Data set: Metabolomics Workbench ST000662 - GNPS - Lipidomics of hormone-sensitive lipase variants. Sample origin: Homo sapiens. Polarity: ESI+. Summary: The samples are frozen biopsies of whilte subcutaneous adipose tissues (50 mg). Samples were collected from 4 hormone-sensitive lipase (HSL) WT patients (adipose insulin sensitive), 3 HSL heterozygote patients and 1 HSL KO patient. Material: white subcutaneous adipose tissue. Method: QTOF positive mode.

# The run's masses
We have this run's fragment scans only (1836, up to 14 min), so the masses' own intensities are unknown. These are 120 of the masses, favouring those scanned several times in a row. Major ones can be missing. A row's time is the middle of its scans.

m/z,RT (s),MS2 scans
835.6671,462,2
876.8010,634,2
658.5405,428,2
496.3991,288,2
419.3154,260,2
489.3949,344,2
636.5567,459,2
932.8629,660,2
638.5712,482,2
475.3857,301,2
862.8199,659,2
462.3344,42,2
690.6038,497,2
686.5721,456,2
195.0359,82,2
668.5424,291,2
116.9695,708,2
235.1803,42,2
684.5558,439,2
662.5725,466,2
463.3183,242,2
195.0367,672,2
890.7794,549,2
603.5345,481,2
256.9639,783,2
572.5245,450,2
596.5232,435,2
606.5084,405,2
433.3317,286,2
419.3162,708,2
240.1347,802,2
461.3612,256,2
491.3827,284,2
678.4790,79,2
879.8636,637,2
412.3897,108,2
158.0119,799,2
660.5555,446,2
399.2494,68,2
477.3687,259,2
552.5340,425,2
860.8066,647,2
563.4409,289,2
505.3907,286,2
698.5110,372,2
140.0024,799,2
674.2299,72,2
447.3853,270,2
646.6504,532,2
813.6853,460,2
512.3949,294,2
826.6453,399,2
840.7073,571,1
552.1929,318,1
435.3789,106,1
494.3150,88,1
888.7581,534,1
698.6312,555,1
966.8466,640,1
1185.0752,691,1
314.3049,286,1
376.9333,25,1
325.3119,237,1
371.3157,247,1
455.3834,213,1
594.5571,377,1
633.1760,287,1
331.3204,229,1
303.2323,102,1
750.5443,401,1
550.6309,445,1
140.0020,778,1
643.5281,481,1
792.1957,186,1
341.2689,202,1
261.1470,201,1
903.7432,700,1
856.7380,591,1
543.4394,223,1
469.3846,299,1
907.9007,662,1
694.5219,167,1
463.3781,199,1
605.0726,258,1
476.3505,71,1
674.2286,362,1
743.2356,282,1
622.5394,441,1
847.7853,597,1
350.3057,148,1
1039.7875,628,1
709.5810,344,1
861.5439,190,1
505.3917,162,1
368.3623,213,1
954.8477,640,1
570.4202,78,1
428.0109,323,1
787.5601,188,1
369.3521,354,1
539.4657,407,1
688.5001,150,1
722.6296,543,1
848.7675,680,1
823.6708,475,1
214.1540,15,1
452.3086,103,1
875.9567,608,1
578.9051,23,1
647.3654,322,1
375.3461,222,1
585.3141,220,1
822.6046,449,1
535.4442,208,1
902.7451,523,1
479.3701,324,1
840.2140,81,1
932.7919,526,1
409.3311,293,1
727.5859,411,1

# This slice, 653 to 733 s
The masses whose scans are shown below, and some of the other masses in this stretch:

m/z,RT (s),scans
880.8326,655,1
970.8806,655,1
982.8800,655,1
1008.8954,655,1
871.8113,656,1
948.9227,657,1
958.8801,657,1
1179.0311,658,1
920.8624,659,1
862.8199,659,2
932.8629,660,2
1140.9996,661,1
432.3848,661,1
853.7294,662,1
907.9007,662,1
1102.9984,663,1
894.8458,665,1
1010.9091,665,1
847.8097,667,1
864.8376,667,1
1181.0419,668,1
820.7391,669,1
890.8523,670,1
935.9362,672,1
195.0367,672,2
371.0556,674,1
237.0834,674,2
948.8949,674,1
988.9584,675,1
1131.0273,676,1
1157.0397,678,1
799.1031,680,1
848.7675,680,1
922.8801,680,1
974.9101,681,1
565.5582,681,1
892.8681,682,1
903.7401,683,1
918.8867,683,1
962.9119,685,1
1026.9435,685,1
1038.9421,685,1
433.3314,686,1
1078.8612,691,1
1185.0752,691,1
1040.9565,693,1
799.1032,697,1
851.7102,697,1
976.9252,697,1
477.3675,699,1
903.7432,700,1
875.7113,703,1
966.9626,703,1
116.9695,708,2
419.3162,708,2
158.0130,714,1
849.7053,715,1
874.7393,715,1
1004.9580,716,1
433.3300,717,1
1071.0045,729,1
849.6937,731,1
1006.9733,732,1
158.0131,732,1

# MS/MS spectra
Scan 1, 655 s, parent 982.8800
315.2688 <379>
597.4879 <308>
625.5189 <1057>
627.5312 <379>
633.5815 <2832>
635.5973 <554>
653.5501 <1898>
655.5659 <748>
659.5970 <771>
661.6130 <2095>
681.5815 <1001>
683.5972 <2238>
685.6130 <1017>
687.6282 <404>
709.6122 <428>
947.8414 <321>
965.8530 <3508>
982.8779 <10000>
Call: [M+NH4]+ of TG 60:5, C63H112O6 (rule-based lipid annotation). Sum composition; the individual chains are not resolved.
Annotated peaks: 315.2688 = C22H35O+; 597.4879 = C39H65O4+; 625.5189 = C41H69O4+; 633.5815 = C41H77O4+; 635.5973 = C41H79O4+; 653.5501 = C43H73O4+; 655.5659 = C43H75O4+; 659.5970 = C43H79O4+; 661.6130 = C43H81O4+; 681.5815 = C45H77O4+; 683.5972 = C45H79O4+; 685.6130 = C45H81O4+; 687.6282 = C45H83O4+; 709.6122 = C47H81O4+; 947.8414 = C63H111O5+ loss of H2O + NH3; 965.8530 = C63H113O6+ loss of NH3; 982.8779 = C63H116NO6+ (precursor)

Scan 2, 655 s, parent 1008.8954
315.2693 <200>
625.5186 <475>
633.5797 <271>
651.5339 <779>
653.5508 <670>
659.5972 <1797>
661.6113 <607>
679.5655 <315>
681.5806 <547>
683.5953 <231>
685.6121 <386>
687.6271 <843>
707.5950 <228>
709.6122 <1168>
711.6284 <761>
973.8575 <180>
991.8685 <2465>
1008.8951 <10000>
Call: [M+NH4]+ of TG 62:6, C65H114O6 (rule-based lipid annotation). Only the total of carbons and double bonds is known.
Annotated peaks: 315.2693 = C22H35O+; 625.5186 = C41H69O4+; 633.5797 = C41H77O4+; 651.5339 = C43H71O4+; 653.5508 = C43H73O4+; 659.5972 = C43H79O4+; 661.6113 = C43H81O4+; 679.5655 = C45H75O4+; 681.5806 = C45H77O4+; 683.5953 = C45H79O4+; 685.6121 = C45H81O4+; 687.6271 = C45H83O4+; 707.5950 = C47H79O4+; 709.6122 = C47H81O4+; 711.6284 = C47H83O4+; 973.8575 = C65H113O5+ loss of H2O + NH3; 991.8685 = C65H115O6+ loss of NH3; 1008.8951 = C65H118NO6+ (precursor)

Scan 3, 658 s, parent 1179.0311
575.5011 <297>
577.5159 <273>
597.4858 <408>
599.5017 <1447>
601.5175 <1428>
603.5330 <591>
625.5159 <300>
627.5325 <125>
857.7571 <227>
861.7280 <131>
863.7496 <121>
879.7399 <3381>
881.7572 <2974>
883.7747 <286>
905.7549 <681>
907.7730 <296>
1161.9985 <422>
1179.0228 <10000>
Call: Best ion formula, uncertain: C75H136NO8+.

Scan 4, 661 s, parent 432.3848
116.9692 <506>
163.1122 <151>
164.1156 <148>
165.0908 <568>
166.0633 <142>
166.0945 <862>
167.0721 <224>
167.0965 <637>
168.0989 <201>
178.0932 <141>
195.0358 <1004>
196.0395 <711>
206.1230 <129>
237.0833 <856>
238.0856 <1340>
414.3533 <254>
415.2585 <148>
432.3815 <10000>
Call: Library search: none. No confident formula. Fragments with one fitting formula: 163.1122 C11H15O+.

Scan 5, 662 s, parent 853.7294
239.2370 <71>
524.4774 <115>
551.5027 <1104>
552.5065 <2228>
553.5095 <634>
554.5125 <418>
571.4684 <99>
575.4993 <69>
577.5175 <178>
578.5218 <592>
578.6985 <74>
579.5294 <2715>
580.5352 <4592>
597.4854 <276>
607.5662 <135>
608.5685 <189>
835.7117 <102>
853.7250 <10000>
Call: Best ion formula, uncertain: C53H98NaO6+. Another ion of the same compound would help confirm this.

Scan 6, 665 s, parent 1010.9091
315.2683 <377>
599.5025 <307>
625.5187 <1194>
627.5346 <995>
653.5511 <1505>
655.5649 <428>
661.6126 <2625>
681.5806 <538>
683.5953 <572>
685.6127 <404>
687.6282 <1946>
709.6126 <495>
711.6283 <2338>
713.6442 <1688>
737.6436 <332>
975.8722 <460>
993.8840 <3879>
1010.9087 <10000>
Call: Level 3: TG 62:5 | C65H116O6 | [M+NH4]+. Only the total of carbons and double bonds is known.
Annotated peaks: 315.2683 = C22H35O+; 599.5025 = C39H67O4+; 625.5187 = C41H69O4+; 627.5346 = C41H71O4+; 653.5511 = C43H73O4+; 655.5649 = C43H75O4+; 661.6126 = C43H81O4+; 681.5806 = C45H77O4+; 683.5953 = C45H79O4+; 685.6127 = C45H81O4+; 687.6282 = C45H83O4+; 709.6126 = C47H81O4+; 711.6283 = C47H83O4+; 713.6442 = C47H85O4+; 737.6436 = C49H85O4+; 975.8722 = C65H115O5+ loss of H2O + NH3; 993.8840 = C65H117O6+ loss of NH3; 1010.9087 = C65H120NO6+ (precursor)

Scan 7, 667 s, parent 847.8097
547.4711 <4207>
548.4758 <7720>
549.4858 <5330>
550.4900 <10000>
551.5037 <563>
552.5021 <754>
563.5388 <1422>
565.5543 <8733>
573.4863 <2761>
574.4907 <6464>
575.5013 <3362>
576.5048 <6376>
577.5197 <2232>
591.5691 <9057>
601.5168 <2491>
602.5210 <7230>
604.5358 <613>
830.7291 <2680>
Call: Best ion formula, uncertain: C55H107O5+.

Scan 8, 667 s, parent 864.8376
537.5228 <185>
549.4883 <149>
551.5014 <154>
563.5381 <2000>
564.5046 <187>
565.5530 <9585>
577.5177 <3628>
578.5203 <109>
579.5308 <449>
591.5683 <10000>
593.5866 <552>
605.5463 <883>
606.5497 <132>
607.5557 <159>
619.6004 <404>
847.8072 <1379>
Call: Best ion formula, uncertain: C55H110NO5+. Another ion of the same compound would help confirm this.

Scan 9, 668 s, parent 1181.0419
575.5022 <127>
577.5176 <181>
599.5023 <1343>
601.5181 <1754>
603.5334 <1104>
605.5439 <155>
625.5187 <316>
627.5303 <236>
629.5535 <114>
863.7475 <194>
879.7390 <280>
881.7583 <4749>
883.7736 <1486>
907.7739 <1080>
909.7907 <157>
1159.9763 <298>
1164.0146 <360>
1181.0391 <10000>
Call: Best ion formula, uncertain: C75H138NO8+.
Annotated peaks: 863.7475 = C57H99O5+; 881.7583 = C57H101O6+; 883.7736 = C57H103O6+; 907.7739 = C59H103O6+; 1164.0146 = C75H135O8+ loss of NH3; 1181.0391 = C75H138NO8+ (precursor)

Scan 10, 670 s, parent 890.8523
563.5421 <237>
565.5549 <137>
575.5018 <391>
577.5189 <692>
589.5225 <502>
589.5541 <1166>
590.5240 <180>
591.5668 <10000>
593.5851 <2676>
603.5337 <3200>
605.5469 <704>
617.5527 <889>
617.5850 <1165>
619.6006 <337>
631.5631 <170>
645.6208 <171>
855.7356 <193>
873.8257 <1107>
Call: Composition C57H112NO5+; not identified further. Another ion of the same compound would help confirm this.

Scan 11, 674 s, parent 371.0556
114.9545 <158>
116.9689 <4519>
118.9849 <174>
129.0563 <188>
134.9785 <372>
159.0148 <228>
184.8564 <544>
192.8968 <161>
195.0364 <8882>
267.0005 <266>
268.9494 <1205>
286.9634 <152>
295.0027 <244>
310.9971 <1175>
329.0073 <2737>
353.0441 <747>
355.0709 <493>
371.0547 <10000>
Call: Likely metal adduct ion.

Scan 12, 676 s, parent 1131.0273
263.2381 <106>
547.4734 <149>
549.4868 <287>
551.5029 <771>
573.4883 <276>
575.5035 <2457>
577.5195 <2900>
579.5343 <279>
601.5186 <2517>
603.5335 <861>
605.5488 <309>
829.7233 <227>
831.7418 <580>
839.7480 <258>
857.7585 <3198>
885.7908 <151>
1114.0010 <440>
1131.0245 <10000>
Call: Ion C71H136NO8+, likely [M+NH4]+ of C71H132O8; structure open.

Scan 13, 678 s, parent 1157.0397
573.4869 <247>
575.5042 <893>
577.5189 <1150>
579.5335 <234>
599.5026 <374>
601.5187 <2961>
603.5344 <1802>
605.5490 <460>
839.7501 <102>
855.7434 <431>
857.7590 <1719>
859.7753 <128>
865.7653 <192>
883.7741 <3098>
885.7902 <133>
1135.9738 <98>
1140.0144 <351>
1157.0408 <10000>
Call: Ion C73H138NO8+, likely [M+NH4]+ of C73H134O8; structure open.

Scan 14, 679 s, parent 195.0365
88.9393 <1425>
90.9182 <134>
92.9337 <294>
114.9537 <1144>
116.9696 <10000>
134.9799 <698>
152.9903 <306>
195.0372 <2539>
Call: Likely inorganic or metal-containing ion.

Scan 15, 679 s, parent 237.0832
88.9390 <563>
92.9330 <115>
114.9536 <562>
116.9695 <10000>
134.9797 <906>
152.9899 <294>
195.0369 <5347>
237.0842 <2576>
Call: Likely inorganic or metal-containing ion.

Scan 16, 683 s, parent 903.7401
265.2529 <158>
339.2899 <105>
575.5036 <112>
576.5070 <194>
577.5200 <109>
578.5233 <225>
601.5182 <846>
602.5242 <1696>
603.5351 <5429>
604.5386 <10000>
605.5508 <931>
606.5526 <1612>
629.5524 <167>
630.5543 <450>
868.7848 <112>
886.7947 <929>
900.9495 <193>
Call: Best ion formula, uncertain: C57H100NaO6+.

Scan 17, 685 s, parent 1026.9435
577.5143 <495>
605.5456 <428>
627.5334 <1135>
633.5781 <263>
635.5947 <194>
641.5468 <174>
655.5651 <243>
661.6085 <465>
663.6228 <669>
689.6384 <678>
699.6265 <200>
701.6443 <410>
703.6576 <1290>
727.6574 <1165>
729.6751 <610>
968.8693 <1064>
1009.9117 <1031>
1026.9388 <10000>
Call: Best ion formula, uncertain: C66H124NO6+.

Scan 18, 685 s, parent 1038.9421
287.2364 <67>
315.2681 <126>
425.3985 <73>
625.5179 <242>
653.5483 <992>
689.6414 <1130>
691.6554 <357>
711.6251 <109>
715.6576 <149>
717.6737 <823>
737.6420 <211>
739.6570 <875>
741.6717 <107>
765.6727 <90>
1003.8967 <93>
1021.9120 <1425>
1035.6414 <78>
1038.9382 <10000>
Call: Composition C67H124NO6+; not identified further.

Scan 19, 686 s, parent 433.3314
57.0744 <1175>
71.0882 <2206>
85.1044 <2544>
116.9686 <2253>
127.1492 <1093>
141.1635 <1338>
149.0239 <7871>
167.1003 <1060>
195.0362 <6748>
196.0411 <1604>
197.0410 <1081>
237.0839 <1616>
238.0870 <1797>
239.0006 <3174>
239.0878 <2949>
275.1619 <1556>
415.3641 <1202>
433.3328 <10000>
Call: Best ion formula, uncertain: C27H45O4+. A better scan would help confirm this.

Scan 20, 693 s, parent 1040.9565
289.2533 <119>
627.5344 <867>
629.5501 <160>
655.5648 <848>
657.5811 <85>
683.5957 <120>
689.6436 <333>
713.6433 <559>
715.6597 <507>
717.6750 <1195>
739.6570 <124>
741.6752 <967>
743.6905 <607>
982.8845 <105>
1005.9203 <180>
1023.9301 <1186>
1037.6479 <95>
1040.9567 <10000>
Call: Best ion formula, uncertain: C67H126NO6+.
Annotated peaks: 289.2533 = C20H33O+; 627.5344 = C41H71O4+; 629.5501 = C41H73O4+; 655.5648 = C43H75O4+; 657.5811 = C43H77O4+; 683.5957 = C45H79O4+; 689.6436 = C45H85O4+; 713.6433 = C47H85O4+; 715.6597 = C47H87O4+; 717.6750 = C47H89O4+; 741.6752 = C49H89O4+; 743.6905 = C49H91O4+; 982.8845 = C63H116NO6+ loss of C4H10; 1005.9203 = C67H121O5+ loss of H2O + NH3; 1023.9301 = C67H123O6+ loss of NH3; 1040.9567 = C67H126NO6+ (precursor)

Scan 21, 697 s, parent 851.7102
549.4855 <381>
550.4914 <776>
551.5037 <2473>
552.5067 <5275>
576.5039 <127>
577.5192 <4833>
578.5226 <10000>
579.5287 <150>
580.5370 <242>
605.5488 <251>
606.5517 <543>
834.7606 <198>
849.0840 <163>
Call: Best ion formula, uncertain: C53H96NaO6+.

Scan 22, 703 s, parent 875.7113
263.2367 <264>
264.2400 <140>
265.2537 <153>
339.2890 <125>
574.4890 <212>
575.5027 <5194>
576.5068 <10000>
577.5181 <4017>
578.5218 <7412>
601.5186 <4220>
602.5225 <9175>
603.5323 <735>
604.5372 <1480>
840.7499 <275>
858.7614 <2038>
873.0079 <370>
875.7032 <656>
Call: Best ion formula, uncertain: C55H96NaO6+. Another ion of the same compound would help confirm this.
Annotated peaks: 603.5323 = C37H72NaO4+; 875.7032 = C55H96NaO6+ (precursor)

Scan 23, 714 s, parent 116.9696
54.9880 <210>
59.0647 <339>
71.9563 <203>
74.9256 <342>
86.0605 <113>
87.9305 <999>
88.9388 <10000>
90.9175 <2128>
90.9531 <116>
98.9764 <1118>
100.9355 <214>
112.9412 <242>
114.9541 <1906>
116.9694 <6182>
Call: Likely inorganic or metal-containing ion.

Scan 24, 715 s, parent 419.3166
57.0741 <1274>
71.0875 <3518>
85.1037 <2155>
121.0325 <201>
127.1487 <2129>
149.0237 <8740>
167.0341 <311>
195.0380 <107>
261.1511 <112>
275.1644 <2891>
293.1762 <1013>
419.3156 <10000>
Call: [M+H]+ of C26H42O4; probably Diisononyl phthalate, CC(C)CCCCCCOC(=O)c1ccccc1C(=O)OCCCCCCC(C)C or a near isomer.
Annotated peaks: 127.1487 = C9H19+; 149.0237 = C8H5O3+; 275.1644 = C17H23O3+; 293.1762 = C17H25O4+; 419.3156 = C26H43O4+ (precursor)
Possible structures for C26H42O4 [M+H]+ (probability): Diisononyl phthalate, CC(C)CCCCCCOC(=O)c1ccccc1C(=O)OCCCCCCC(C)C 0.38; Bis(3,5,5-trimethylhexyl) phthalate, CC(CCOC(=O)c1ccccc1C(=O)OCCC(C)CC(C)(C)C)CC(C)(C)C 0.08; other 0.54

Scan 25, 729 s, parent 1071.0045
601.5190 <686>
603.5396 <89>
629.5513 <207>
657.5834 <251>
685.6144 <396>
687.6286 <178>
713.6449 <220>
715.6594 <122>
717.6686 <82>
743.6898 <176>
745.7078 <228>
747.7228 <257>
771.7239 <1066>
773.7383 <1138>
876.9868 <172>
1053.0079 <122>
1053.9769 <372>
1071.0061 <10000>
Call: Best ion formula, uncertain: C69H132NO6+.
Annotated peaks: 601.5190 = C39H69O4+; 603.5396 = C39H71O4+; 629.5513 = C41H73O4+; 657.5834 = C43H77O4+; 685.6144 = C45H81O4+; 687.6286 = C45H83O4+; 713.6449 = C47H85O4+; 715.6594 = C47H87O4+; 743.6898 = C49H91O4+; 745.7078 = C49H93O4+; 747.7228 = C49H95O4+; 771.7239 = C51H95O4+; 773.7383 = C51H97O4+; 1053.9769 = C69H129O6+ loss of NH3; 1071.0061 = C69H132NO6+ (precursor)

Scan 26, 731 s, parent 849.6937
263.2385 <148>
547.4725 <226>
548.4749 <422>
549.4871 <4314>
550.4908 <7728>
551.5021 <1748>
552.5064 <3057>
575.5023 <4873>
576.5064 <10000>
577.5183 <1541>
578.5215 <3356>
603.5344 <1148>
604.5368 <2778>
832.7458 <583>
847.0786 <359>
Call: Best ion formula, uncertain: C53H94NaO6+. Another ion of the same compound would help confirm this.

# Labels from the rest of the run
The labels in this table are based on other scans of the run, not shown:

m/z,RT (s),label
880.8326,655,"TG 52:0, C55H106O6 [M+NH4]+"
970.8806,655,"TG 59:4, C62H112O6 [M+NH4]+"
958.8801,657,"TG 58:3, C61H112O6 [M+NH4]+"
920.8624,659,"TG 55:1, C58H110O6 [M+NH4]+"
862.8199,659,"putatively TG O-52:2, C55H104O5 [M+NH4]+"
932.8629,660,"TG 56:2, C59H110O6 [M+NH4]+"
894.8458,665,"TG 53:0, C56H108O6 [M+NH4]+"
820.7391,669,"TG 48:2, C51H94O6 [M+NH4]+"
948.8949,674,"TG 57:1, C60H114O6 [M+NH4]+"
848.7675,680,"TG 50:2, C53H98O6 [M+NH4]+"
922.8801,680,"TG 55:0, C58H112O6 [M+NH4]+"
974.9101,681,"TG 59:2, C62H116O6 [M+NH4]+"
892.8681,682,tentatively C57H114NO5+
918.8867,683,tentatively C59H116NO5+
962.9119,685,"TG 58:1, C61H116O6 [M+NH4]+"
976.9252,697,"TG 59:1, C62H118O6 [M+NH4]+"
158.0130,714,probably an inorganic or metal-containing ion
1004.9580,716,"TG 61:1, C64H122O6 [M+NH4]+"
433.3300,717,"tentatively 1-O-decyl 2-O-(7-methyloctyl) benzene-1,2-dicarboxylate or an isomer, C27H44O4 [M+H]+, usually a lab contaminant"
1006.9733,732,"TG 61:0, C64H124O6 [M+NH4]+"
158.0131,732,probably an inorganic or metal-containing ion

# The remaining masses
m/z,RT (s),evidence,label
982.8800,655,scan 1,"TG 60:5, C63H112O6 [M+NH4]+"
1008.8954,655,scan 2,"TG 62:6, C65H114O6 [M+NH4]+"
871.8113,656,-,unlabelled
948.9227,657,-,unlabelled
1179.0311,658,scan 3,tentatively C75H136NO8+
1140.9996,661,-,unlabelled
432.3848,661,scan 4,unlabelled
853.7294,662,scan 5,tentatively C53H98NaO6+
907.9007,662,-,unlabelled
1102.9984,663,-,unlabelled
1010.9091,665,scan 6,"TG 62:5, C65H116O6 [M+NH4]+"
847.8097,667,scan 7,tentatively C55H107O5+
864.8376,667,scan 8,tentatively C55H110NO5+
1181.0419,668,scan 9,tentatively C75H138NO8+
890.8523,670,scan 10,probably C57H112NO5+
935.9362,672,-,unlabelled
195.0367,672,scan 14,probably an inorganic or metal-containing ion
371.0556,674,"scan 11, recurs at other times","probably a metal adduct ion (perhaps background, or a peak's tail)"
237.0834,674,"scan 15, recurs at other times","probably an inorganic or metal-containing ion (perhaps background, or a peak's tail)"
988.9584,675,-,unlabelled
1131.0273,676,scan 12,probably C71H132O8 [M+NH4]+
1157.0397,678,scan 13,probably C73H134O8 [M+NH4]+
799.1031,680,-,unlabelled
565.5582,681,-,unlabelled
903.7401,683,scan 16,tentatively C57H100NaO6+
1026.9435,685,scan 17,tentatively C66H124NO6+
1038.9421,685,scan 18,probably C67H124NO6+
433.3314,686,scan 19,tentatively C27H45O4+
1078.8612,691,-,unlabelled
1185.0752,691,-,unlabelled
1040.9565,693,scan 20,tentatively C67H126NO6+
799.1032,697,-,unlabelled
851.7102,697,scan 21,tentatively C53H96NaO6+
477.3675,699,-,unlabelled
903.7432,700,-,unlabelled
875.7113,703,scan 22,tentatively C55H96NaO6+
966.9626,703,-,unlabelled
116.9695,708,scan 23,probably an inorganic or metal-containing ion
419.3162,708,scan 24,"likely Diisononyl phthalate or an isomer, C26H42O4 [M+H]+, usually a lab contaminant"
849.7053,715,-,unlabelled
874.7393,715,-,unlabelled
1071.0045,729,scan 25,tentatively C69H132NO6+
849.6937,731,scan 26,tentatively C53H94NaO6+